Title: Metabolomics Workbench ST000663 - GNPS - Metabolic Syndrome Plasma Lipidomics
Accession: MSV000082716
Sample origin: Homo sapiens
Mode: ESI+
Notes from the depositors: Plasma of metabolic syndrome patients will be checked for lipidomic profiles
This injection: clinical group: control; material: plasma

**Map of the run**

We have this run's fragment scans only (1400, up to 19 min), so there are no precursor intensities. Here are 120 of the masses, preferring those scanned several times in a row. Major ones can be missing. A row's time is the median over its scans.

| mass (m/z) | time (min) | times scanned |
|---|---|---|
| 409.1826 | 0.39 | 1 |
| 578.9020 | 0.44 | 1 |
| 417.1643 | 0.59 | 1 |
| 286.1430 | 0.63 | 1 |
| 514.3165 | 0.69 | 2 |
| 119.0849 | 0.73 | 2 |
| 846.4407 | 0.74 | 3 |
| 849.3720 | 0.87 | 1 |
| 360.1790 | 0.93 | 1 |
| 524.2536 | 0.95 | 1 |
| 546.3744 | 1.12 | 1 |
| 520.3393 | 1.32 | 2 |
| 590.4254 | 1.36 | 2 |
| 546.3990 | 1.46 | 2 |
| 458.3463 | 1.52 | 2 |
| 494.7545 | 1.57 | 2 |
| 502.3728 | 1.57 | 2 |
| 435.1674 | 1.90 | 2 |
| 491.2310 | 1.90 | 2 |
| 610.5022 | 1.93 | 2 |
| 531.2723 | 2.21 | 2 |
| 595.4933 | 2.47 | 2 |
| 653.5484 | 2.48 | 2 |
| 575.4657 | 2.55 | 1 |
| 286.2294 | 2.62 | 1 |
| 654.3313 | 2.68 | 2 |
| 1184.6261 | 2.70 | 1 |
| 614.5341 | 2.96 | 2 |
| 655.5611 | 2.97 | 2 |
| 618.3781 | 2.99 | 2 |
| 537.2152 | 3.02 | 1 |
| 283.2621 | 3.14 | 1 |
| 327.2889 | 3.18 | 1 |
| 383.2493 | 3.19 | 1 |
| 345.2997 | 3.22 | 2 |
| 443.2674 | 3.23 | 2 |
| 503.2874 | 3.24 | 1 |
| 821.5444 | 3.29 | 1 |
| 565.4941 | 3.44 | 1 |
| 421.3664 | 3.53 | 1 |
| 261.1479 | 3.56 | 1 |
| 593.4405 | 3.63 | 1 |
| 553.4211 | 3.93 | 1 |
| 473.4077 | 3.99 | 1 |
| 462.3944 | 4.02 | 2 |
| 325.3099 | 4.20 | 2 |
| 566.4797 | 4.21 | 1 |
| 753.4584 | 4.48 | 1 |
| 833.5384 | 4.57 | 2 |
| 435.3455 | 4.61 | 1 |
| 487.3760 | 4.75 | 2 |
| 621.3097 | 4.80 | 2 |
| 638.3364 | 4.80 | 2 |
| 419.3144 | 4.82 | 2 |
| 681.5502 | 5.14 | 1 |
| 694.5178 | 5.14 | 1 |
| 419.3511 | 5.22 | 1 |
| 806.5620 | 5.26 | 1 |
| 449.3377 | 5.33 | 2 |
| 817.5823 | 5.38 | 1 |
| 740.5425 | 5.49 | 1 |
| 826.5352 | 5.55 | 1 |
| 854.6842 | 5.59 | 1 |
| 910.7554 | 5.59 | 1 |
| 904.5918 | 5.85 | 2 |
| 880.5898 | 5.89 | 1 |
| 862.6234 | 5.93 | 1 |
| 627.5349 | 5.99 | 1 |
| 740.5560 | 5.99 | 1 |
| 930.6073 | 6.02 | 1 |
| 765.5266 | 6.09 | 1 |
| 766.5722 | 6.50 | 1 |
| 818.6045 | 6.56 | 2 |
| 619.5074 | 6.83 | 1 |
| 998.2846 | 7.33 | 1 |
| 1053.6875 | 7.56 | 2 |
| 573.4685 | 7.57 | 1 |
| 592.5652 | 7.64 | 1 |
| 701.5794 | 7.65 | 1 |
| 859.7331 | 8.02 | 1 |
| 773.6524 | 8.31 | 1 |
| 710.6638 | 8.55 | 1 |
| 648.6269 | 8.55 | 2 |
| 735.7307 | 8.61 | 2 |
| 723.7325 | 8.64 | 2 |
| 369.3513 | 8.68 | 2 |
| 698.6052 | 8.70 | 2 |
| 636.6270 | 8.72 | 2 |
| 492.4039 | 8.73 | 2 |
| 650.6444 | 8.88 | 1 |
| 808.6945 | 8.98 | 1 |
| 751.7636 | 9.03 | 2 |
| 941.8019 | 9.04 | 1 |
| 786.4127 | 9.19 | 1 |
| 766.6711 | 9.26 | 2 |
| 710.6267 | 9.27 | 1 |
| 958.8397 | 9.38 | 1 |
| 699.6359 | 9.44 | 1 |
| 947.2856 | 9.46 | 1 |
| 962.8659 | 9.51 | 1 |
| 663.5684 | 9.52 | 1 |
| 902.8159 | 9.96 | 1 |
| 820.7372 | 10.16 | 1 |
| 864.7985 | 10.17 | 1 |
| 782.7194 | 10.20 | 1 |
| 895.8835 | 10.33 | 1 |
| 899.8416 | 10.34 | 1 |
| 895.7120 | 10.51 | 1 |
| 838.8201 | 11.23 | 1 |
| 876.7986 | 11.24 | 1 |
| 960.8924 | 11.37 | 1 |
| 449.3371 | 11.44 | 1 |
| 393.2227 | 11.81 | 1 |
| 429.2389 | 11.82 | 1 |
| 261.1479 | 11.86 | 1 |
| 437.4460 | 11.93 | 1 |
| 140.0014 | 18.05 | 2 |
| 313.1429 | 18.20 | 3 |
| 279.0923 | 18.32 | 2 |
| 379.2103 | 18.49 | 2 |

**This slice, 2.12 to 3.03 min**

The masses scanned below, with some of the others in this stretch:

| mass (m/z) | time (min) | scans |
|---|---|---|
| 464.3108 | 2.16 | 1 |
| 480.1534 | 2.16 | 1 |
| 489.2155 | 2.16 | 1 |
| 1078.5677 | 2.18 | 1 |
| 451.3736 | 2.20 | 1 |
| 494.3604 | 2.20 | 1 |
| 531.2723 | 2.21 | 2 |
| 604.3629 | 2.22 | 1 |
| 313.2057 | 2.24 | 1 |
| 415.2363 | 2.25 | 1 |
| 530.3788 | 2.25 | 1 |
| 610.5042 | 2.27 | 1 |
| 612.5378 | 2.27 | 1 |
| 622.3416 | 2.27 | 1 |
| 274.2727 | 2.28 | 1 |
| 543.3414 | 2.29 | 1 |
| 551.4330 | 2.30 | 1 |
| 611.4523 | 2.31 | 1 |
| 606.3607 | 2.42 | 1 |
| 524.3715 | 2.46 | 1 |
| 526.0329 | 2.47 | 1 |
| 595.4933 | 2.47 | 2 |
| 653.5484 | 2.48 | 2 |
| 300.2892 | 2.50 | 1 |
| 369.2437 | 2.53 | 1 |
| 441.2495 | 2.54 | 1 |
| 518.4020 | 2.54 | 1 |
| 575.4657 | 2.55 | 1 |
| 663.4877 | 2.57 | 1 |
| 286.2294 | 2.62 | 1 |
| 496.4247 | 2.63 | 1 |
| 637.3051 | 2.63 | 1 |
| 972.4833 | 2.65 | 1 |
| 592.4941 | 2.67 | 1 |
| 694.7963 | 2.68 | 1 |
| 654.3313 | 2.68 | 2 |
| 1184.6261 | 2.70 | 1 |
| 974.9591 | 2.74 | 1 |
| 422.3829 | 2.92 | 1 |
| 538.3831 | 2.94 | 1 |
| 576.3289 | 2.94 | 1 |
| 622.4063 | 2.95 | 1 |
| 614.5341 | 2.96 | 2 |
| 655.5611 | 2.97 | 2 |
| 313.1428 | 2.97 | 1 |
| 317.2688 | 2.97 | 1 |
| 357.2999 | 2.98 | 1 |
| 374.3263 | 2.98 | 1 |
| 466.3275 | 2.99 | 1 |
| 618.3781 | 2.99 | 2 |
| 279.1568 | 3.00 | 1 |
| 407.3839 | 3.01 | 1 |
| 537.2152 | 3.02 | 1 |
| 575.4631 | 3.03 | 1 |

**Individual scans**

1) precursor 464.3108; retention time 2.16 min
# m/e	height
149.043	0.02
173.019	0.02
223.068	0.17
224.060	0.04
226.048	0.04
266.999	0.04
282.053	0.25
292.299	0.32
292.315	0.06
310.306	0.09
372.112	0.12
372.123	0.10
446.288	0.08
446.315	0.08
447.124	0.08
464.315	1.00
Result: Best ion formula, uncertain: C23H47NO6P+. This scan alone may not settle the call.

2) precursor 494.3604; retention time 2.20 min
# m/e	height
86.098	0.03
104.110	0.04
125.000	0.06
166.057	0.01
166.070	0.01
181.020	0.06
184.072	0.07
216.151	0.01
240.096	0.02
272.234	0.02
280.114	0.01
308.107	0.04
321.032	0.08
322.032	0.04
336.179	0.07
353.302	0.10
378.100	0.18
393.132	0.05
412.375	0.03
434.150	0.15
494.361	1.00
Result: Best ion formula, uncertain: C25H53NO6P+.

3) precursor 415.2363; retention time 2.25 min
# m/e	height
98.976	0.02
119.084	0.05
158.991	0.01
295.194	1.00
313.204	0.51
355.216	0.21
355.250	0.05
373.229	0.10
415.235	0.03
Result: Precursor loses C2H4O2 to 355.216. Candidate ion formulas, none certain: C27H31N2O2+ 0.39. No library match.

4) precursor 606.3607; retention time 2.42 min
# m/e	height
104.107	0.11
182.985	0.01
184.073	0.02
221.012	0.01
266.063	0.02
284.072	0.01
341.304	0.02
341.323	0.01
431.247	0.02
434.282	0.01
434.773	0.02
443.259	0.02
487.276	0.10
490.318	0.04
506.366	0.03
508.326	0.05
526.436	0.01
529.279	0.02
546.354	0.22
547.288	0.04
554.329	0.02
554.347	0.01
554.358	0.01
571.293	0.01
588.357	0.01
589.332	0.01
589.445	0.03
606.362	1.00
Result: Precursor loses C3H9N to 547.288. By mass alone: 104.107 C5H14NO+. Often a marker: 104.107 (choline); isomers are possible. Formula: undetermined. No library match.

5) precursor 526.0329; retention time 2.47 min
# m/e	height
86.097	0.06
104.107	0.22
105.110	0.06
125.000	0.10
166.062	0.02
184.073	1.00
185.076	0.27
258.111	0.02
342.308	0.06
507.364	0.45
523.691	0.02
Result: By mass alone: 104.107 C5H14NO+, 86.097 C5H12N+. Often a marker: 104.107 (choline); isomers are possible. Formula: undetermined. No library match.

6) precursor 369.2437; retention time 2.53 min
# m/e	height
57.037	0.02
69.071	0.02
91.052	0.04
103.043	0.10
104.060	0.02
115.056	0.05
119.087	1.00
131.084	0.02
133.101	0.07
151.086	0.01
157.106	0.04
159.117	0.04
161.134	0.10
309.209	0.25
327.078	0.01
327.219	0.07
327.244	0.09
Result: By mass alone: 161.134 C12H17+, 133.101 C10H13+. Formula: undetermined. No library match.

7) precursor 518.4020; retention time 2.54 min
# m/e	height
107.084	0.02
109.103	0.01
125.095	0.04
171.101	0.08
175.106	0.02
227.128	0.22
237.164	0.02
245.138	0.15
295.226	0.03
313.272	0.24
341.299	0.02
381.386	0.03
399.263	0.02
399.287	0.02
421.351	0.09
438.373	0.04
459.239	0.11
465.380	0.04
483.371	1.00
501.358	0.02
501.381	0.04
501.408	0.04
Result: Best ion formula, uncertain: C28H56NO7+.
Annotated peaks:
  m/z 483.371 C28H51O6+
  m/z 421.351 C23H49O6+
  m/z 245.138 C12H21O5+
  m/z 227.128 C12H19O4+

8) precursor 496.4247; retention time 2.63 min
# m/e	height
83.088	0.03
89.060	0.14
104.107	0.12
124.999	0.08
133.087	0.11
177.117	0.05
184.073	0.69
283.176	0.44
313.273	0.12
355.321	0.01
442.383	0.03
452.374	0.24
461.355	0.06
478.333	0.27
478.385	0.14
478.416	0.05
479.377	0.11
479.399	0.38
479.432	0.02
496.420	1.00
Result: Precursor loses NH3 to 479.399. By mass alone: 104.107 C5H14NO+, 89.060 C4H9O2+. Often a marker: 104.107 (choline), 89.060 (polyethylene glycol unit); isomers are possible. Formula: undetermined. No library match.

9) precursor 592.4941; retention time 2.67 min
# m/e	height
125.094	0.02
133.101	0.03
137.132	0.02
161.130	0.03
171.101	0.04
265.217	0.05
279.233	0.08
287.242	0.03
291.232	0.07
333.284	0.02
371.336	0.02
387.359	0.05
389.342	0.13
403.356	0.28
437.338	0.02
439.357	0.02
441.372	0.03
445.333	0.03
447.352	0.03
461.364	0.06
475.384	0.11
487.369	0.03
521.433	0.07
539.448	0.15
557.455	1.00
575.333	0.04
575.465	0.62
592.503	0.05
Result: Ion C36H66NO5+, likely [M+NH4]+ of C36H62O5; structure open.
Annotated peaks:
  m/z 575.465 C36H63O5+
  m/z 557.455 C36H61O4+
  m/z 539.448 C36H59O3+
  m/z 461.364 C29H49O4+
  m/z 403.356 C27H47O2+
  m/z 389.342 C26H45O2+
  m/z 291.232 C19H31O2+
  m/z 279.233 C18H31O2+
  m/z 265.217 C17H29O2+

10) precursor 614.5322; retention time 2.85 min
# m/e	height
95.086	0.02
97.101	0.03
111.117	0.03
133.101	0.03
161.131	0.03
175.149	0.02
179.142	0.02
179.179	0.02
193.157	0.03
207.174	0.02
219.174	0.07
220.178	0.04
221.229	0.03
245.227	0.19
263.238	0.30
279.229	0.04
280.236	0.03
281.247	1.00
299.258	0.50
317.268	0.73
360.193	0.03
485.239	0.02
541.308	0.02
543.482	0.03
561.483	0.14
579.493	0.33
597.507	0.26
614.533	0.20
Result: The ion is C36H72NO6+.
Annotated peaks:
  m/z 614.533 C36H72NO6+ precursor
  m/z 597.507 C36H69O6+
  m/z 317.268 C18H37O4+
  m/z 299.258 C18H35O3+
  m/z 281.247 C18H33O2+
  m/z 263.238 C18H31O+
  m/z 245.227 C18H29+
  m/z 219.174 C15H23O+

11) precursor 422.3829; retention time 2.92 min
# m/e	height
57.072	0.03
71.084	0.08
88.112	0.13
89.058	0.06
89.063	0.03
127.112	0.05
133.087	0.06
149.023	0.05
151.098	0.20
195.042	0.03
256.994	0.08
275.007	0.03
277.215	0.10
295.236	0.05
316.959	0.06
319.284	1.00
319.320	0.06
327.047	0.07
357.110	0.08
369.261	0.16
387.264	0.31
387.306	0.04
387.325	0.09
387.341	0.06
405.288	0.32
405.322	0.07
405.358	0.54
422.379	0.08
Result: Ion C23H52NO5+, likely [M+NH4]+ of C23H48O5; structure open. This scan alone may not settle the call.
Annotated peaks:
  m/z 405.358 C23H49O5+
  m/z 319.284 C18H39O4+
  m/z 151.098 C6H15O4+
  m/z 127.112 C8H15O+

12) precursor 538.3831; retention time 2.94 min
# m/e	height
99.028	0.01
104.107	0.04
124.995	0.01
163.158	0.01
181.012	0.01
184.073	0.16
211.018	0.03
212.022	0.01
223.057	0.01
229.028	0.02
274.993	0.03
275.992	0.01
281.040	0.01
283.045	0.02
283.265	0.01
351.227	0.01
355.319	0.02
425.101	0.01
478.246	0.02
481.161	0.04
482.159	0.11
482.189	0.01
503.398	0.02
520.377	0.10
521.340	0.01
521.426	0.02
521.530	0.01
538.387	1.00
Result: Fragments are those of a lysophosphatidylcholine. Mass fits LPC 19:0, C27H56NO7P, as [M+H]+. Branching and the place of the chain on the backbone are not determined.
Annotated peaks:
  m/z 538.387 C27H57NO7P+ precursor
  m/z 520.377 C27H55NO6P+
  m/z 283.265 C18H35O2+
  m/z 184.073 C5H15NO4P+
  m/z 104.107 C5H14NO+

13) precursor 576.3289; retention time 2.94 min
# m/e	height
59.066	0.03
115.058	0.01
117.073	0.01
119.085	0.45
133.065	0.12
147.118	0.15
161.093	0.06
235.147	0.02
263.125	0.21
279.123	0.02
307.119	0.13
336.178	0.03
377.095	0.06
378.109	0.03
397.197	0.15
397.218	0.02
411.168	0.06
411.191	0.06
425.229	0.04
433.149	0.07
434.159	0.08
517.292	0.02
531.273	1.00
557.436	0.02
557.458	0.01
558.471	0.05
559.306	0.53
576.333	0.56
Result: Precursor loses NH3 to 559.306, C2H7N to 531.273. By mass alone: 147.118 C11H15+, 119.085 C9H11+. Candidate ion formulas, none certain: C31H50N3O3S2+ 0.16. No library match.

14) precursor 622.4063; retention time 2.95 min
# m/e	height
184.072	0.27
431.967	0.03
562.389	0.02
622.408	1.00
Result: The ion is C31H61NO9P+. This scan alone may not settle the call.

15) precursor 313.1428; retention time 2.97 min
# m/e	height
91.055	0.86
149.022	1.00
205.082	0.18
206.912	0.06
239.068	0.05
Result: The ion is C19H21O4+. This scan alone may not settle the call.

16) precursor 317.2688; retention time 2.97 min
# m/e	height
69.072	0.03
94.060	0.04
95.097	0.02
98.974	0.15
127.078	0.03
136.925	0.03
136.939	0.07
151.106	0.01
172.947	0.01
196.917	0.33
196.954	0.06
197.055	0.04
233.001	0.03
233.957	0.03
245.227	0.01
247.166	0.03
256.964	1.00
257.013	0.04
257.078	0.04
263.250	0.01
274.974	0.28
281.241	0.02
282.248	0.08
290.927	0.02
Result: Ion C18H37O4+, likely [M+H]+ of C18H36O4; structure open. Much of the strong signal is not assigned to this ion.

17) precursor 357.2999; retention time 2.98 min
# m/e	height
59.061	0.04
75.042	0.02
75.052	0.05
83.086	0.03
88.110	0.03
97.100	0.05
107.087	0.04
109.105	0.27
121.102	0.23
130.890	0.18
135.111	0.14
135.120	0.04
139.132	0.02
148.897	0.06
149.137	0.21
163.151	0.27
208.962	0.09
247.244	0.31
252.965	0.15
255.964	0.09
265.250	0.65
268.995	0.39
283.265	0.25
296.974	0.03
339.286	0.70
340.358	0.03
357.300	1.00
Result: The ion is C21H41O4+. This scan alone may not settle the call.

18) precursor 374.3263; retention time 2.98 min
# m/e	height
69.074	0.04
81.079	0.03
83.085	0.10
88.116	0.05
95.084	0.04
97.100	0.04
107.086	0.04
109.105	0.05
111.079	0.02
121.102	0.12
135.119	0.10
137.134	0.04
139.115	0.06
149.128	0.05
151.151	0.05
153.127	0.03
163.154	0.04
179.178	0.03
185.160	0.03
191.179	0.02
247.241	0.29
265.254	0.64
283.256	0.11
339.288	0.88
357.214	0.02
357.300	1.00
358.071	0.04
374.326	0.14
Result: Tentatively the lipid MG 18:1 (C21H40O4, [M+NH4]+). Another ion of the same compound would help confirm this.
Annotated peaks:
  m/z 374.326 C21H44NO4+ precursor
  m/z 357.300 C21H41O4+
  m/z 265.254 C18H33O+
  m/z 121.102 C9H13+
  m/z 83.085 C6H11+

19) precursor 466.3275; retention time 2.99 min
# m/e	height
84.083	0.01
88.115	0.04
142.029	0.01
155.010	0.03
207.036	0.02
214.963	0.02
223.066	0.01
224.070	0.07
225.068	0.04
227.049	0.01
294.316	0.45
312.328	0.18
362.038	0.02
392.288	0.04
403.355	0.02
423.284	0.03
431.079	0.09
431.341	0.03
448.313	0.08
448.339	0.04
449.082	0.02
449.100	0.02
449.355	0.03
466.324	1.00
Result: Candidate ion formulas, none certain: C23H49NO6P+ 0.38. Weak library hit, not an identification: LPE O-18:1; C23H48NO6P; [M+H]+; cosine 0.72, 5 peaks.

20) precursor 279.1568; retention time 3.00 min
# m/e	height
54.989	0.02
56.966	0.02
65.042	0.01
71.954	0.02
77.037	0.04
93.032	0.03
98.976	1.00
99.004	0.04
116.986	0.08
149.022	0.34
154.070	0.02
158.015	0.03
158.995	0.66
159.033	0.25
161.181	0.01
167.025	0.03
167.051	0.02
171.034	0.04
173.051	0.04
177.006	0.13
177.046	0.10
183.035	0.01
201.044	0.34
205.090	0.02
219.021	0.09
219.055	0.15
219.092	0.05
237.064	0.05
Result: Reads as calcium adduct ion (CaC10H27N2O4+).

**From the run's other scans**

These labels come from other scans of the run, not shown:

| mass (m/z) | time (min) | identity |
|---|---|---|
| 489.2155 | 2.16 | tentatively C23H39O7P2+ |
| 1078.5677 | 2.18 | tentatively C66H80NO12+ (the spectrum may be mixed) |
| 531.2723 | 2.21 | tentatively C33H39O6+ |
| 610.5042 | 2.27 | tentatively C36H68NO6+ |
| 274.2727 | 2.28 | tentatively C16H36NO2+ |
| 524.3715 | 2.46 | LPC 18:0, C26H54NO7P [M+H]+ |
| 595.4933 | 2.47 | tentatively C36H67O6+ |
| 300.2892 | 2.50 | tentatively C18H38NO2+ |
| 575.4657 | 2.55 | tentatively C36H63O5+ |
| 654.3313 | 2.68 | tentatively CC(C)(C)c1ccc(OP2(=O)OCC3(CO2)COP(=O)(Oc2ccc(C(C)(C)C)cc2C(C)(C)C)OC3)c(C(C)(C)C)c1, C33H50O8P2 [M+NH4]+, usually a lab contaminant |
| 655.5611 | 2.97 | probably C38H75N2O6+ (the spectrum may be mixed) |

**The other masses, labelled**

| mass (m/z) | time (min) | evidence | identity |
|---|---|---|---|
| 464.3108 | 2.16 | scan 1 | tentatively C23H47NO6P+ |
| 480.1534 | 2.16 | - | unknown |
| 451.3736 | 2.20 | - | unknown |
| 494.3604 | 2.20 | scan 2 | tentatively C25H53NO6P+ |
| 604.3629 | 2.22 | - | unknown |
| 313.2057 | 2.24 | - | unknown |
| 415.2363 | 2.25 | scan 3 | unknown |
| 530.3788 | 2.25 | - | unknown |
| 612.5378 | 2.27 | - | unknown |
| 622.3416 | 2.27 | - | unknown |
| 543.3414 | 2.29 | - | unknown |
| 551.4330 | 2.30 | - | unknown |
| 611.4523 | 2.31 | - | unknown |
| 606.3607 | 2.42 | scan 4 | unknown |
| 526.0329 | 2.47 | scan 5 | unknown |
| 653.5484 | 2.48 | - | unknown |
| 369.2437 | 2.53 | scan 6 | unknown |
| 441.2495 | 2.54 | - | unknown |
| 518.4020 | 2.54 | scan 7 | tentatively C28H56NO7+ |
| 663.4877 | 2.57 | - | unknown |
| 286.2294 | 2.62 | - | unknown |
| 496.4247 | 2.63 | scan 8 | unknown |
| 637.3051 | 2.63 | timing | probably [M+H]+ of the molecule that gives 654.3313 (C33H50O8P2), usually a lab contaminant |
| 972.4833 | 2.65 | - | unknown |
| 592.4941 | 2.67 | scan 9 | probably C36H62O5 [M+NH4]+ |
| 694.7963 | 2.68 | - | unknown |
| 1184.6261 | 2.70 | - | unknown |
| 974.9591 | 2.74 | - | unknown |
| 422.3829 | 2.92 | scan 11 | probably C23H48O5 [M+NH4]+ |
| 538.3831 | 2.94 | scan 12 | LPC 19:0, C27H56NO7P [M+H]+ |
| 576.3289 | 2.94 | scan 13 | unknown |
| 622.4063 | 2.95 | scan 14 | probably C31H61NO9P+ |
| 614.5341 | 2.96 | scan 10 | C36H72NO6+ |
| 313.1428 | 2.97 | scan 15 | probably C19H21O4+ |
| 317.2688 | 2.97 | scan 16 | probably C18H36O4 [M+H]+ (the spectrum may be mixed) |
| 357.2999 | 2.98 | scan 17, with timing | probably [M+H]+ of the molecule that gives 374.3263 (tentatively MG 18:1) |
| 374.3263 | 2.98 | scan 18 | tentatively MG 18:1, C21H40O4 [M+NH4]+ |
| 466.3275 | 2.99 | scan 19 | unknown |
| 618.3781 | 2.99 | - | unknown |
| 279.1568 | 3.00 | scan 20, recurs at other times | probably a calcium adduct ion (perhaps background, or a peak's tail) |
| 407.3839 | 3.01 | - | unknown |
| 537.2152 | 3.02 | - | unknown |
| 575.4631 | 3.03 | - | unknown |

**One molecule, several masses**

- At 2.68 min, 2 masses probably come from one molecule, tentatively CC(C)(C)c1ccc(OP2(=O)OCC3(CO2)COP(=O)(Oc2ccc(C(C)(C)C)cc2C(C)(C)C)OC3)c(C(C)(C)C)c1 (C33H50O8P2), usually a lab contaminant: 654.3313 [M+NH4]+ and 637.3051 [M+H]+.
- At 2.98 min, 2 masses probably come from one molecule, tentatively MG 18:1 (C21H40O4): 374.3263 [M+NH4]+ and 357.2999 [M+H]+.